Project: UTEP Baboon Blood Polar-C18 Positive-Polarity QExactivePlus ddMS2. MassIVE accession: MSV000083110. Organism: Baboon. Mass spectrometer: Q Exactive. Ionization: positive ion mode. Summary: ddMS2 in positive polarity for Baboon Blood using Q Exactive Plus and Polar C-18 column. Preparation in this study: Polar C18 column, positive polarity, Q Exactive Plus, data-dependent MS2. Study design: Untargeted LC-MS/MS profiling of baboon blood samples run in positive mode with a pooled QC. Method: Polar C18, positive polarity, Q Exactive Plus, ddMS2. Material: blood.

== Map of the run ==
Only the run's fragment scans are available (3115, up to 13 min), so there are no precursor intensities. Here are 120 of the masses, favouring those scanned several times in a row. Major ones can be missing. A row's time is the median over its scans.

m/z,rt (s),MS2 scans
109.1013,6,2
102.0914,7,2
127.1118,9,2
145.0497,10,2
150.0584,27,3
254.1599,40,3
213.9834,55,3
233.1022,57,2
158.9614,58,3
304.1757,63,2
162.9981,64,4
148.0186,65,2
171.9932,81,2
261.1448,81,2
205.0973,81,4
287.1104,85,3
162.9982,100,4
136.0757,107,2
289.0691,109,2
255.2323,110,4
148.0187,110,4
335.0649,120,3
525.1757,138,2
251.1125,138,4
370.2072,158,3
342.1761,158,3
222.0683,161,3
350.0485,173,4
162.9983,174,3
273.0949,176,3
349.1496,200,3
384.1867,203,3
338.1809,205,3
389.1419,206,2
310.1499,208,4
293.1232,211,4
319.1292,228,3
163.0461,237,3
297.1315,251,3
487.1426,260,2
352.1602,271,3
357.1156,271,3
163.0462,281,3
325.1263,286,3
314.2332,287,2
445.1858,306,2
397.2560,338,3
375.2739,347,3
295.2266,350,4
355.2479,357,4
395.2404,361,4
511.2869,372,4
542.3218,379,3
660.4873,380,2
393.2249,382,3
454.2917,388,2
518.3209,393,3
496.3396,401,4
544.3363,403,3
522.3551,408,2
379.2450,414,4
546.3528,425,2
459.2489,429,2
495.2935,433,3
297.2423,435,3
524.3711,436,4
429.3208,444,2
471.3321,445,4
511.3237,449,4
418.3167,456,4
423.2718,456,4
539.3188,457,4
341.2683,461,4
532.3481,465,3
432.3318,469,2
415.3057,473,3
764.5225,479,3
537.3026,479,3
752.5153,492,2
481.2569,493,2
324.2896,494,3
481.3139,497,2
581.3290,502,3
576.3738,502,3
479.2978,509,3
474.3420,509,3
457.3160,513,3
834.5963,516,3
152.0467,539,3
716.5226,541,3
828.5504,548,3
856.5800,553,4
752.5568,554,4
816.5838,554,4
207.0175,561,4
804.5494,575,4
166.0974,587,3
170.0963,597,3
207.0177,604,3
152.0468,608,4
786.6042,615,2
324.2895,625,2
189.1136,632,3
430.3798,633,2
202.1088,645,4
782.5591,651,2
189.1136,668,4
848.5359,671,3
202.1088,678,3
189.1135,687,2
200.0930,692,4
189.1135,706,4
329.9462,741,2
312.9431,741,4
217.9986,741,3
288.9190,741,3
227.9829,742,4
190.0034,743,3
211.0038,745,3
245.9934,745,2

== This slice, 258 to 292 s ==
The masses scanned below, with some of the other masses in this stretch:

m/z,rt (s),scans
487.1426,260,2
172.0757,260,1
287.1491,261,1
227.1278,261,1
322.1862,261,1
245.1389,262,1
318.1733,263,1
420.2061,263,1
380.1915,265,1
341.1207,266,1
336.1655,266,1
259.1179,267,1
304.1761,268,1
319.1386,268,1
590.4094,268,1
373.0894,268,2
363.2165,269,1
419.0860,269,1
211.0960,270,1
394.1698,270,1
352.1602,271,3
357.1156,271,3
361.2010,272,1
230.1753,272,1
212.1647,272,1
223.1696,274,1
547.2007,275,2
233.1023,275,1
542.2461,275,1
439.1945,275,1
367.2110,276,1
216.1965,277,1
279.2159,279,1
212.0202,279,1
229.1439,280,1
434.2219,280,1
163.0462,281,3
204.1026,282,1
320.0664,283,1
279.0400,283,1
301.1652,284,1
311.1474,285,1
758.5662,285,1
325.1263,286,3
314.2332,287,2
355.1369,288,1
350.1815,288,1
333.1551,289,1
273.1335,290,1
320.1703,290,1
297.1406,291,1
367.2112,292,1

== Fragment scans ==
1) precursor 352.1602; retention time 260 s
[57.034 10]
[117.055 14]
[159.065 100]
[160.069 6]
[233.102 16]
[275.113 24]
The ion is C14H26NO9+.
Assigned peaks: 57.034: C3H5O+ | 117.055: C5H9O3+ | 159.065: C7H11O4+ loss of C7H15NO5 | 233.102: C10H17O6+ loss of C4H9NO3 | 275.113: C12H19O7+ loss of C2H7NO2

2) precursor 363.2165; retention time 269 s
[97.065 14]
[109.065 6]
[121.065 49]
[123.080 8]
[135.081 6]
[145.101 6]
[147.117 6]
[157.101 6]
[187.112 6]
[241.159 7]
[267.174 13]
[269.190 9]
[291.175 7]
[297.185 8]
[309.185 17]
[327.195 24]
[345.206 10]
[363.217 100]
[M+H]+, C21H30O5, CC12CCC(=O)C=C1CCC1C2C(O)CC2(C)C1CCC2(O)C(=O)CO, Hydrocortisone [level 2] A positional isomer or stereoisomer could give the same spectrum.
Assigned peaks: 97.065: C6H9O+ | 109.065: C7H9O+ | 121.065: C8H9O+ | 123.080: C8H11O+ | 135.081: C9H11O+ | 145.101: C11H13+ | 147.117: C11H15+ | 157.101: C12H13+ | 187.112: C13H15O+ loss of C8H16O4 | 241.159: C17H21O+ loss of C4H10O4 | 267.174: C19H23O+ | 269.190: C19H25O+ loss of C2H6O4 | 291.175: C21H23O+ | 297.185: C20H25O2+ | 309.185: C21H25O2+ loss of 3 H2O | 327.195: C21H27O3+ loss of 2 H2O | 345.206: C21H29O4+ loss of H2O | 363.217: precursor

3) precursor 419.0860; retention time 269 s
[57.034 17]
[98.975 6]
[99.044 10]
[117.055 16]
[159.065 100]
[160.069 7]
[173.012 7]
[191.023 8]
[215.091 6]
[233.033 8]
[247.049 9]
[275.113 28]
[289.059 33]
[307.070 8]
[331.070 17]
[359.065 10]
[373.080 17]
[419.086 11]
Formula candidates: C18H21NaO8P+ 0.19. Neutral losses: CH2O2 to 373.080. Fragments with one fitting formula: 159.065 C7H11O4+, 117.055 C5H9O3+, 99.044 C5H7O2+, 57.034 C3H5O+.

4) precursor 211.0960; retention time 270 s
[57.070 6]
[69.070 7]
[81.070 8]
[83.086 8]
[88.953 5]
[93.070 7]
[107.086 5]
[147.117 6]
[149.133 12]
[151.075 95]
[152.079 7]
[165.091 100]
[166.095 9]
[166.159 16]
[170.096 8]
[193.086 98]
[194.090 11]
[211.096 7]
C11H15O4+; most likely C11H14O4 as [M+H]+. No structure assigned.
Assigned peaks: 57.070: C4H9+ loss of C7H6O4 | 69.070: C5H9+ loss of C6H6O4 | 81.070: C6H9+ loss of C5H6O4 | 83.086: C6H11+ loss of C5H4O4 | 93.070: C7H9+ loss of C4H6O4 | 107.086: C8H11+ loss of C3H4O4 | 151.075: C9H11O2+ loss of C2H4O2 | 165.091: C10H13O2+ loss of CH2O2 | 193.086: C11H13O3+ loss of H2O | 211.096: precursor
Structure candidates for C11H14O4 [M+H]+, most likely first: 3-(3,5-dimethoxyphenyl)propanoic acid, COc1cc(CCC(=O)O)cc(OC)c1 0.38 | something else 0.62

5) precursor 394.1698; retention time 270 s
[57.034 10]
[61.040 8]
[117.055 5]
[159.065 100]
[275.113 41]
Fragments with one fitting formula: 159.065 C7H11O4+, 117.055 C5H9O3+, 57.034 C3H5O+.

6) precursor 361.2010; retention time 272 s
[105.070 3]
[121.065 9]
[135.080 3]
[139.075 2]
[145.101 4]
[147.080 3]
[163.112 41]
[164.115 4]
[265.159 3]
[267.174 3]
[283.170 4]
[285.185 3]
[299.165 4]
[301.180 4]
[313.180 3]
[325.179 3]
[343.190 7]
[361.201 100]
[M+H]+ of Cortisone (C21H28O5); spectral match. O=C1CC2(C)C(CCC2(O)C(=O)CO)C2CCC3=CC(=O)CCC3(C)C12 Regioisomers cannot be ruled out by MS2.
Assigned peaks: 105.070: C8H9+ | 121.065: C8H9O+ | 135.080: C9H11O+ | 139.075: C8H11O2+ | 145.101: C11H13+ | 147.080: C10H11O+ | 163.112: C11H15O+ loss of C10H14O4 | 265.159: C19H21O+ | 267.174: C19H23O+ loss of C2H6O4 | 283.170: C19H23O2+ loss of C2H6O3 | 285.185: C19H25O2+ loss of C2H4O3 | 299.165: C19H23O3+ loss of C2H6O2 | 301.180: C19H25O3+ from *C1(O)CCC2C3CCC4=CC(=O)CCC4(C)C3C(=O)CC21C | 313.180: C20H25O3+ loss of CH4O2 | 325.179: C21H25O3+ loss of 2 H2O | 343.190: C21H27O4+ loss of H2O | 361.201: precursor

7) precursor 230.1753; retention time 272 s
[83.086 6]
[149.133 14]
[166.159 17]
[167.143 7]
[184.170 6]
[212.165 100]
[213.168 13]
C12H24NO3+; most likely C12H23NO3 as [M+H]+. No structure assigned. Class: Fatty Acyls.
Assigned peaks: 83.086: C6H11+ loss of C6H13NO3 | 149.133: C11H17+ | 166.159: C11H20N+ loss of CH2O2 + H2O | 167.143: C11H19O+ loss of CH5NO2 | 184.170: C11H22NO+ loss of CH2O2 | 212.165: C12H22NO2+ loss of H2O
Structure candidates for C12H23NO3 [M+H]+, most likely first: 12-amino-12-oxododecanoic acid, NC(=O)CCCCCCCCCCC(=O)O (in silico) 0.21 | something else 0.79

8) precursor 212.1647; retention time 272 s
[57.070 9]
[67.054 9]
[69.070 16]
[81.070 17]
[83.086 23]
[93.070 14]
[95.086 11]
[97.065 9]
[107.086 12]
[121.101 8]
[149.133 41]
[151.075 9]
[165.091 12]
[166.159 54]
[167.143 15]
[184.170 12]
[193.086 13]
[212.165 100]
Comes out with scan 7, and the two masses fit one molecule, C12H23NO3, as [M+H]+ there and [M+H-H2O]+ here. That would make the ion C12H22NO2+.
Assigned peaks: 57.070: C4H9+ loss of C8H13NO2 | 67.054: C5H7+ loss of C7H15NO2 | 69.070: C5H9+ loss of C7H13NO2 | 81.070: C6H9+ loss of C6H13NO2 | 83.086: C6H11+ loss of C6H11NO2 | 93.070: C7H9+ loss of C5H13NO2 | 95.086: C7H11+ loss of C5H11NO2 | 97.065: C6H9O+ loss of C6H13NO | 107.086: C8H11+ loss of C4H11NO2 | 121.101: C9H13+ loss of C3H9NO2 | 149.133: C11H17+ loss of CH5NO2 | 166.159: C11H20N+ loss of CH2O2 | 167.143: C11H19O+ loss of CH3NO | 184.170: C11H22NO+ loss of CO | 212.165: precursor

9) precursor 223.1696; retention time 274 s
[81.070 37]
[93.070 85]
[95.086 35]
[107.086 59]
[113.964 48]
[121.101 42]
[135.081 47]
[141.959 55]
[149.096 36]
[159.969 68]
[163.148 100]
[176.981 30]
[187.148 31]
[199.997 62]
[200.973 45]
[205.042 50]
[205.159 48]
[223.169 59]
The ion is C14H23O2+.
Assigned peaks: 81.070: C6H9+ loss of C8H14O2 | 93.070: C7H9+ loss of C7H14O2 | 95.086: C7H11+ loss of C7H12O2 | 107.086: C8H11+ loss of C6H12O2 | 121.101: C9H13+ loss of C5H10O2 | 135.081: C9H11O+ loss of C5H12O | 149.096: C10H13O+ loss of C4H10O | 163.148: C12H19+ loss of C2H4O2 | 187.148: C14H19+ loss of 2 H2O | 205.159: C14H21O+ loss of H2O | 223.169: precursor

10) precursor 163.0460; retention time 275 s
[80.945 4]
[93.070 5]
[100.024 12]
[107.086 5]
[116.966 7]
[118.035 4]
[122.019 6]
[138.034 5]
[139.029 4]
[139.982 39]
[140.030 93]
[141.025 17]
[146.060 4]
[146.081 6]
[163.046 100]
Unassigned.

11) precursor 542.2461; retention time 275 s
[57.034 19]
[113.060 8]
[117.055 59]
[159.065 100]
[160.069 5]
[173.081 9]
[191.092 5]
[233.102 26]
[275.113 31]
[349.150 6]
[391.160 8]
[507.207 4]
C22H40NO14+; most likely C22H36O14 as [M+NH4]+. No structure assigned. Class: Glycerolipids.
Assigned peaks: 57.034: C3H5O+ | 113.060: C6H9O2+ | 117.055: C5H9O3+ | 159.065: C7H11O4+ | 173.081: C8H13O4+ | 191.092: C8H15O5+ | 233.102: C10H17O6+ | 275.113: C12H19O7+ | 349.150: C15H25O9+ loss of C7H15NO5 | 391.160: C17H27O10+ loss of C5H13NO4 | 507.207: C22H35O13+ loss of H2O + NH3

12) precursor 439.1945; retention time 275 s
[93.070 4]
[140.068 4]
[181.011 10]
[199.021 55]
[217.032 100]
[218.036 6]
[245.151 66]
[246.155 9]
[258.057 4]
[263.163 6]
C20H32NaO9+; most likely C20H32O9 as [M+Na]+. No structure assigned.
Assigned peaks: 93.070: C7H9+ | 181.011: C6H6NaO5+ | 199.021: C6H8NaO6+ | 217.032: C6H10NaO7+ | 245.151: C14H22NaO2+ loss of C6H10O7 | 263.163: C14H24NaO3+ loss of C6H8O6

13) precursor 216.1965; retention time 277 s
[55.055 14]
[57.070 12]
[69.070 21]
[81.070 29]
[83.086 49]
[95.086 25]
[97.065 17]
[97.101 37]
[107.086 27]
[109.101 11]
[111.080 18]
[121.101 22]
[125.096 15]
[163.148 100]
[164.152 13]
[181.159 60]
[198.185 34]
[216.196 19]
The ion is C12H26NO2+. Class: Fatty Acyls.
Assigned peaks: 55.055: C4H7+ loss of C8H19NO2 | 57.070: C4H9+ loss of C8H17NO2 | 69.070: C5H9+ loss of C7H17NO2 | 81.070: C6H9+ | 83.086: C6H11+ loss of C6H15NO2 | 95.086: C7H11+ | 97.065: C6H9O+ | 97.101: C7H13+ loss of C5H13NO2 | 107.086: C8H11+ | 109.101: C8H13+ | 111.080: C7H11O+ | 121.101: C9H13+ | 163.148: C12H19+ loss of 2 H2O + NH3 | 181.159: C12H21O+ loss of H2O + NH3 | 198.185: C12H24NO+ loss of H2O | 216.196: precursor

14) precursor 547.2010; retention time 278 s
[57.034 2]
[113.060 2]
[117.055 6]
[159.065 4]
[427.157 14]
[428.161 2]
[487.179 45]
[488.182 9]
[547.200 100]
Elutes with scan 11, and together they fit one molecule, C22H36O14, as [M+NH4]+ there and [M+Na]+ here. That would make the ion C22H36NaO14+.
Assigned peaks: 57.034: C3H5O+ | 113.060: C6H9O2+ | 117.055: C5H9O3+ | 159.065: C7H11O4+ | 427.157: C18H28NaO10+ loss of C4H8O4 | 487.179: C20H32NaO12+ loss of C2H4O2 | 547.200: precursor

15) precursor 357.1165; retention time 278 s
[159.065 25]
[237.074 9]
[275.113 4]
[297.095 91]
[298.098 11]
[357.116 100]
C14H22NaO9+; most likely C14H22O9 as [M+Na]+. No structure assigned.
Assigned peaks: 159.065: C7H11O4+ loss of C7H11NaO5 | 237.074: C10H14NaO5+ loss of C4H8O4 | 275.113: C12H19O7+ loss of C2H3NaO2 | 297.095: C12H18NaO7+ loss of C2H4O2 | 357.116: precursor
Structure candidates for C14H22O9 [M+Na]+, most likely first: [2-acetyloxy-3-(2,3-diacetyloxypropoxy)propyl] acetate, CC(=O)OCC(COCC(COC(C)=O)OC(C)=O)OC(C)=O 0.43 | CC(=O)OCC(COC(C)=O)OCC(COC(C)=O)OC(C)=O 0.13 | CC(=O)OCC(COC(C)=O)OC(COC(C)=O)COC(C)=O 0.09 | something else 0.35

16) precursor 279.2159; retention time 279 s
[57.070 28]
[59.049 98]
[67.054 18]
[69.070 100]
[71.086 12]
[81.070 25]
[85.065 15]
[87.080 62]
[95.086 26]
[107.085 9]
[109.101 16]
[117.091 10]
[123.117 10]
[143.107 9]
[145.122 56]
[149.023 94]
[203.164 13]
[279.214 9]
Fragments with one fitting formula: 145.122 C8H17O2+, 123.117 C9H15+, 117.091 C6H13O2+, 109.101 C8H13+, 107.085 C8H11+, 95.086 C7H11+, 87.080 C5H11O+, 81.070 C6H9+, 71.086 C5H11+, 69.070 C5H9+, 67.054 C5H7+, 59.049 C3H7O+, 57.070 C4H9+.

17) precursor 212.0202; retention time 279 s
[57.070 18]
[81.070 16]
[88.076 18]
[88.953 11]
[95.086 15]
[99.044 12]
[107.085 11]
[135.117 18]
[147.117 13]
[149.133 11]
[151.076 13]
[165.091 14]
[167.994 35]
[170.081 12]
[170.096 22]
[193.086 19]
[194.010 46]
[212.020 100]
Best ion formula, uncertain: C9H10NOS2+. This scan alone may not settle the call.

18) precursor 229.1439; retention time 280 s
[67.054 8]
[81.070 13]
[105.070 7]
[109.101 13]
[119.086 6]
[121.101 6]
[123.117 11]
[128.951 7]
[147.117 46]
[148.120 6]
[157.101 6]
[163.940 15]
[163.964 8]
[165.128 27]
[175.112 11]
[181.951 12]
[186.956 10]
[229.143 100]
Probably FA 12:2;O2, C12H20O4, as [M+H]+.
Assigned peaks: 67.054: C5H7+ loss of C7H14O4 | 81.070: C6H9+ loss of C6H12O4 | 105.070: C8H9+ | 109.101: C8H13+ loss of C4H8O4 | 119.086: C9H11+ | 121.101: C9H13+ loss of C3H8O4 | 123.117: C9H15+ loss of C3H6O4 | 147.117: C11H15+ | 157.101: C12H13+ | 165.128: C11H17O+ loss of CH2O2 + H2O | 175.112: C12H15O+ loss of 3 H2O | 229.143: precursor

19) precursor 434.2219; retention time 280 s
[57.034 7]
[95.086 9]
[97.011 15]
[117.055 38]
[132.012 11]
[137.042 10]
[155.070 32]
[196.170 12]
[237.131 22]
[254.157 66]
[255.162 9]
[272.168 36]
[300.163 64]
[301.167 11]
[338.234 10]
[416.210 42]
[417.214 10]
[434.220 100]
Neutral losses: H2O to 416.210, C6H10O5 to 272.168, C6H12O6 to 254.157. Fragments with one fitting formula: 155.070 C8H11O3+, 117.055 C5H9O3+, 95.086 C7H11+, 57.034 C3H5O+.

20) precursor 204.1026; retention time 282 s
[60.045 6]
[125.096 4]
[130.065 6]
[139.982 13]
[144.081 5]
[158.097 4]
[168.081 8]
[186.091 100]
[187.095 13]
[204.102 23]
C12H13NO2, [M+H]+: Indole-3-butyric acid or an isomer (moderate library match). O=C(O)CCCc1c[nH]c2ccccc12.
Assigned peaks: 130.065: C9H8N+ loss of C3H6O2 | 144.081: C10H10N+ loss of C2H4O2 | 158.097: C11H12N+ loss of CH2O2 | 168.081: C12H10N+ loss of 2 H2O | 186.091: C12H12NO+ loss of H2O | 204.102: precursor

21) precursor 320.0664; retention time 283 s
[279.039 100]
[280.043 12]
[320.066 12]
Formula candidates: C17H10N3O4+ 0.24; C8H20NO8P2+ 0.11; C10H20KNO6P+ 0.09.

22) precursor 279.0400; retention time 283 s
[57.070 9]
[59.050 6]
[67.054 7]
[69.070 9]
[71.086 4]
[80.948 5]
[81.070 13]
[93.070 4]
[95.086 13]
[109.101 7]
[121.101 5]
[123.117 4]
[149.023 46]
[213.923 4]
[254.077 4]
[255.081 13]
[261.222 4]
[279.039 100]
Fragments with one fitting formula: 93.070 C7H9+, 81.070 C6H9+, 71.086 C5H11+, 69.070 C5H9+, 67.054 C5H7+, 59.050 C3H7O+, 57.070 C4H9+.

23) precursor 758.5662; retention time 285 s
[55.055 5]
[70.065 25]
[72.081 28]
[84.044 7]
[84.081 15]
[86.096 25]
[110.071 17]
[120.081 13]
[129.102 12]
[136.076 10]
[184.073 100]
Lipid: PC 34:2 (C42H80NO8P, [M+H]+). Only the total of carbons and double bonds is known.
Assigned peaks: 55.055: C4H7+ | 70.065: C4H8N+ | 72.081: C4H10N+ | 84.044: C4H6NO+ | 84.081: C5H10N+ | 86.096: C5H12N+ | 120.081: C8H10N+ | 136.076: C8H10NO+ | 184.073: C5H15NO4P+

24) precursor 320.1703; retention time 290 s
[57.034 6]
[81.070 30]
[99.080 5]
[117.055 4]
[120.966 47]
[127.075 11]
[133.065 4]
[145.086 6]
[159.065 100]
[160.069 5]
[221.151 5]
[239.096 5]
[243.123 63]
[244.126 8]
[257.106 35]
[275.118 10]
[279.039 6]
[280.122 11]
C14H26NO7+; most likely C14H22O7 as [M+NH4]+. No structure assigned.
Assigned peaks: 57.034: C3H5O+ | 81.070: C6H9+ | 99.080: C6H11O+ | 117.055: C5H9O3+ | 127.075: C7H11O2+ loss of C7H15NO5 | 133.065: C9H9O+ | 145.086: C7H13O3+ loss of C7H13NO4 | 159.065: C7H11O4+ loss of C7H15NO3 | 243.123: C12H19O5+ loss of C2H7NO2

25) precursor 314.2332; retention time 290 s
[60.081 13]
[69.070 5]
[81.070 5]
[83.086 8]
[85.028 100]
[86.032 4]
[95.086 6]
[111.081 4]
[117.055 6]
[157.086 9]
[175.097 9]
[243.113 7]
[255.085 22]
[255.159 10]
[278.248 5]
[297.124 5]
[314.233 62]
acylcarnitine; CAR 10:1; C17H31NO4; [M+H]+. The chain is known only by its carbons and double bonds.
Assigned peaks: 60.081: C3H10N+ | 69.070: C5H9+ | 81.070: C6H9+ | 83.086: C6H11+ | 85.028: C4H5O2+ | 95.086: C7H11+ | 111.081: C7H11O+ | 117.055: C5H9O3+ loss of C12H23NO | 157.086: C8H13O3+ loss of C9H19NO | 175.097: C8H15O4+ loss of C9H17N | 255.159: C14H23O4+ loss of C3H9N | 314.233: precursor

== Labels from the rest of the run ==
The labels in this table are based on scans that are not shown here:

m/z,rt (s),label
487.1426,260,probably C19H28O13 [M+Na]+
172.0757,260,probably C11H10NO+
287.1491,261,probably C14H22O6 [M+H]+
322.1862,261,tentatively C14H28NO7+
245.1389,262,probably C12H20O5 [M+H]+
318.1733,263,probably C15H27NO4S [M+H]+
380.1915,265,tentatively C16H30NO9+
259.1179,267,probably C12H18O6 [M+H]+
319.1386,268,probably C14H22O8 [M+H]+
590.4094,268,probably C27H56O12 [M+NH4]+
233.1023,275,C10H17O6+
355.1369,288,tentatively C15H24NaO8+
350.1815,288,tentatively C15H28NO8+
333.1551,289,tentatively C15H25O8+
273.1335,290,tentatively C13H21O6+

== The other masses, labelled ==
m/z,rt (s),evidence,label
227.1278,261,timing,probably [M+H-H2O]+ of the molecule that gives 245.1389 (C12H20O5)
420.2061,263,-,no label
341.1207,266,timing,probably [M+Na]+ of the molecule that gives 319.1386 (C14H22O8)
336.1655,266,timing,probably [M+NH4]+ of the molecule that gives 319.1386 (C14H22O8)
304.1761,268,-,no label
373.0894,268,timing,probably [M+K]+ of the molecule that gives 357.1156 (C14H22O9)
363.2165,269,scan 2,"putatively Hydrocortisone, C21H30O5 [M+H]+"
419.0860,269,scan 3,no label
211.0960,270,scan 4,probably C11H14O4 [M+H]+
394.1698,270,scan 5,no label
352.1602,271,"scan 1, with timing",probably [M+NH4]+ of the molecule that gives 357.1156 (C14H22O9)
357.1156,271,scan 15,probably C14H22O9 [M+Na]+
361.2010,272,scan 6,"putatively Cortisone, C21H28O5 [M+H]+"
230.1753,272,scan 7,probably C12H23NO3 [M+H]+
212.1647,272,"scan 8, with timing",probably [M+H-H2O]+ of the molecule that gives 230.1753 (C12H23NO3)
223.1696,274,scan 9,C14H23O2+
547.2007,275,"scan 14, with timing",probably [M+Na]+ of the molecule that gives 542.2461 (C22H36O14)
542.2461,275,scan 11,probably C22H36O14 [M+NH4]+
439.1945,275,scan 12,probably C20H32O9 [M+Na]+
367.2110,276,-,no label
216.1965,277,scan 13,C12H26NO2+
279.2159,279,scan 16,no label
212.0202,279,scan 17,tentatively C9H10NOS2+
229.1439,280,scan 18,"likely FA 12:2;O2, C12H20O4 [M+H]+"
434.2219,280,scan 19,no label
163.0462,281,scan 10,no label
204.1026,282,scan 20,"tentatively Indole-3-butyric acid or an isomer, C12H13NO2 [M+H]+"
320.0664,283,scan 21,no label
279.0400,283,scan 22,no label
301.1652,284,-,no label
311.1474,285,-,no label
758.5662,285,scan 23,"PC 34:2, C42H80NO8P [M+H]+"
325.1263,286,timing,probably [M+Na]+ of the molecule that gives 320.1703 (C14H22O7)
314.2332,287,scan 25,"CAR 10:1, C17H31NO4 [M+H]+"
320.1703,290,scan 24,probably C14H22O7 [M+NH4]+
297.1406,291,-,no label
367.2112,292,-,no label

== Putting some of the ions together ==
- At 262 s, 2 masses probably come from one molecule, C12H20O5: 245.1389 [M+H]+ and 227.1278 [M+H-H2O]+.
- At 268 s, 3 masses probably come from one molecule, C14H22O8: 319.1386 [M+H]+, 341.1207 [M+Na]+ and 336.1655 [M+NH4]+.
- At 271 s, 3 masses probably come from one molecule, C14H22O9: 357.1156 [M+Na]+, 352.1602 [M+NH4]+ and 373.0894 [M+K]+.
- At 272 s, 2 masses probably come from one molecule, C12H23NO3: 230.1753 [M+H]+ and 212.1647 [M+H-H2O]+.
- At 275 s, 2 masses probably come from one molecule, C22H36O14: 542.2461 [M+NH4]+ and 547.2007 [M+Na]+.
- At 290 s, 2 masses probably come from one molecule, C14H22O7: 320.1703 [M+NH4]+ and 325.1263 [M+Na]+.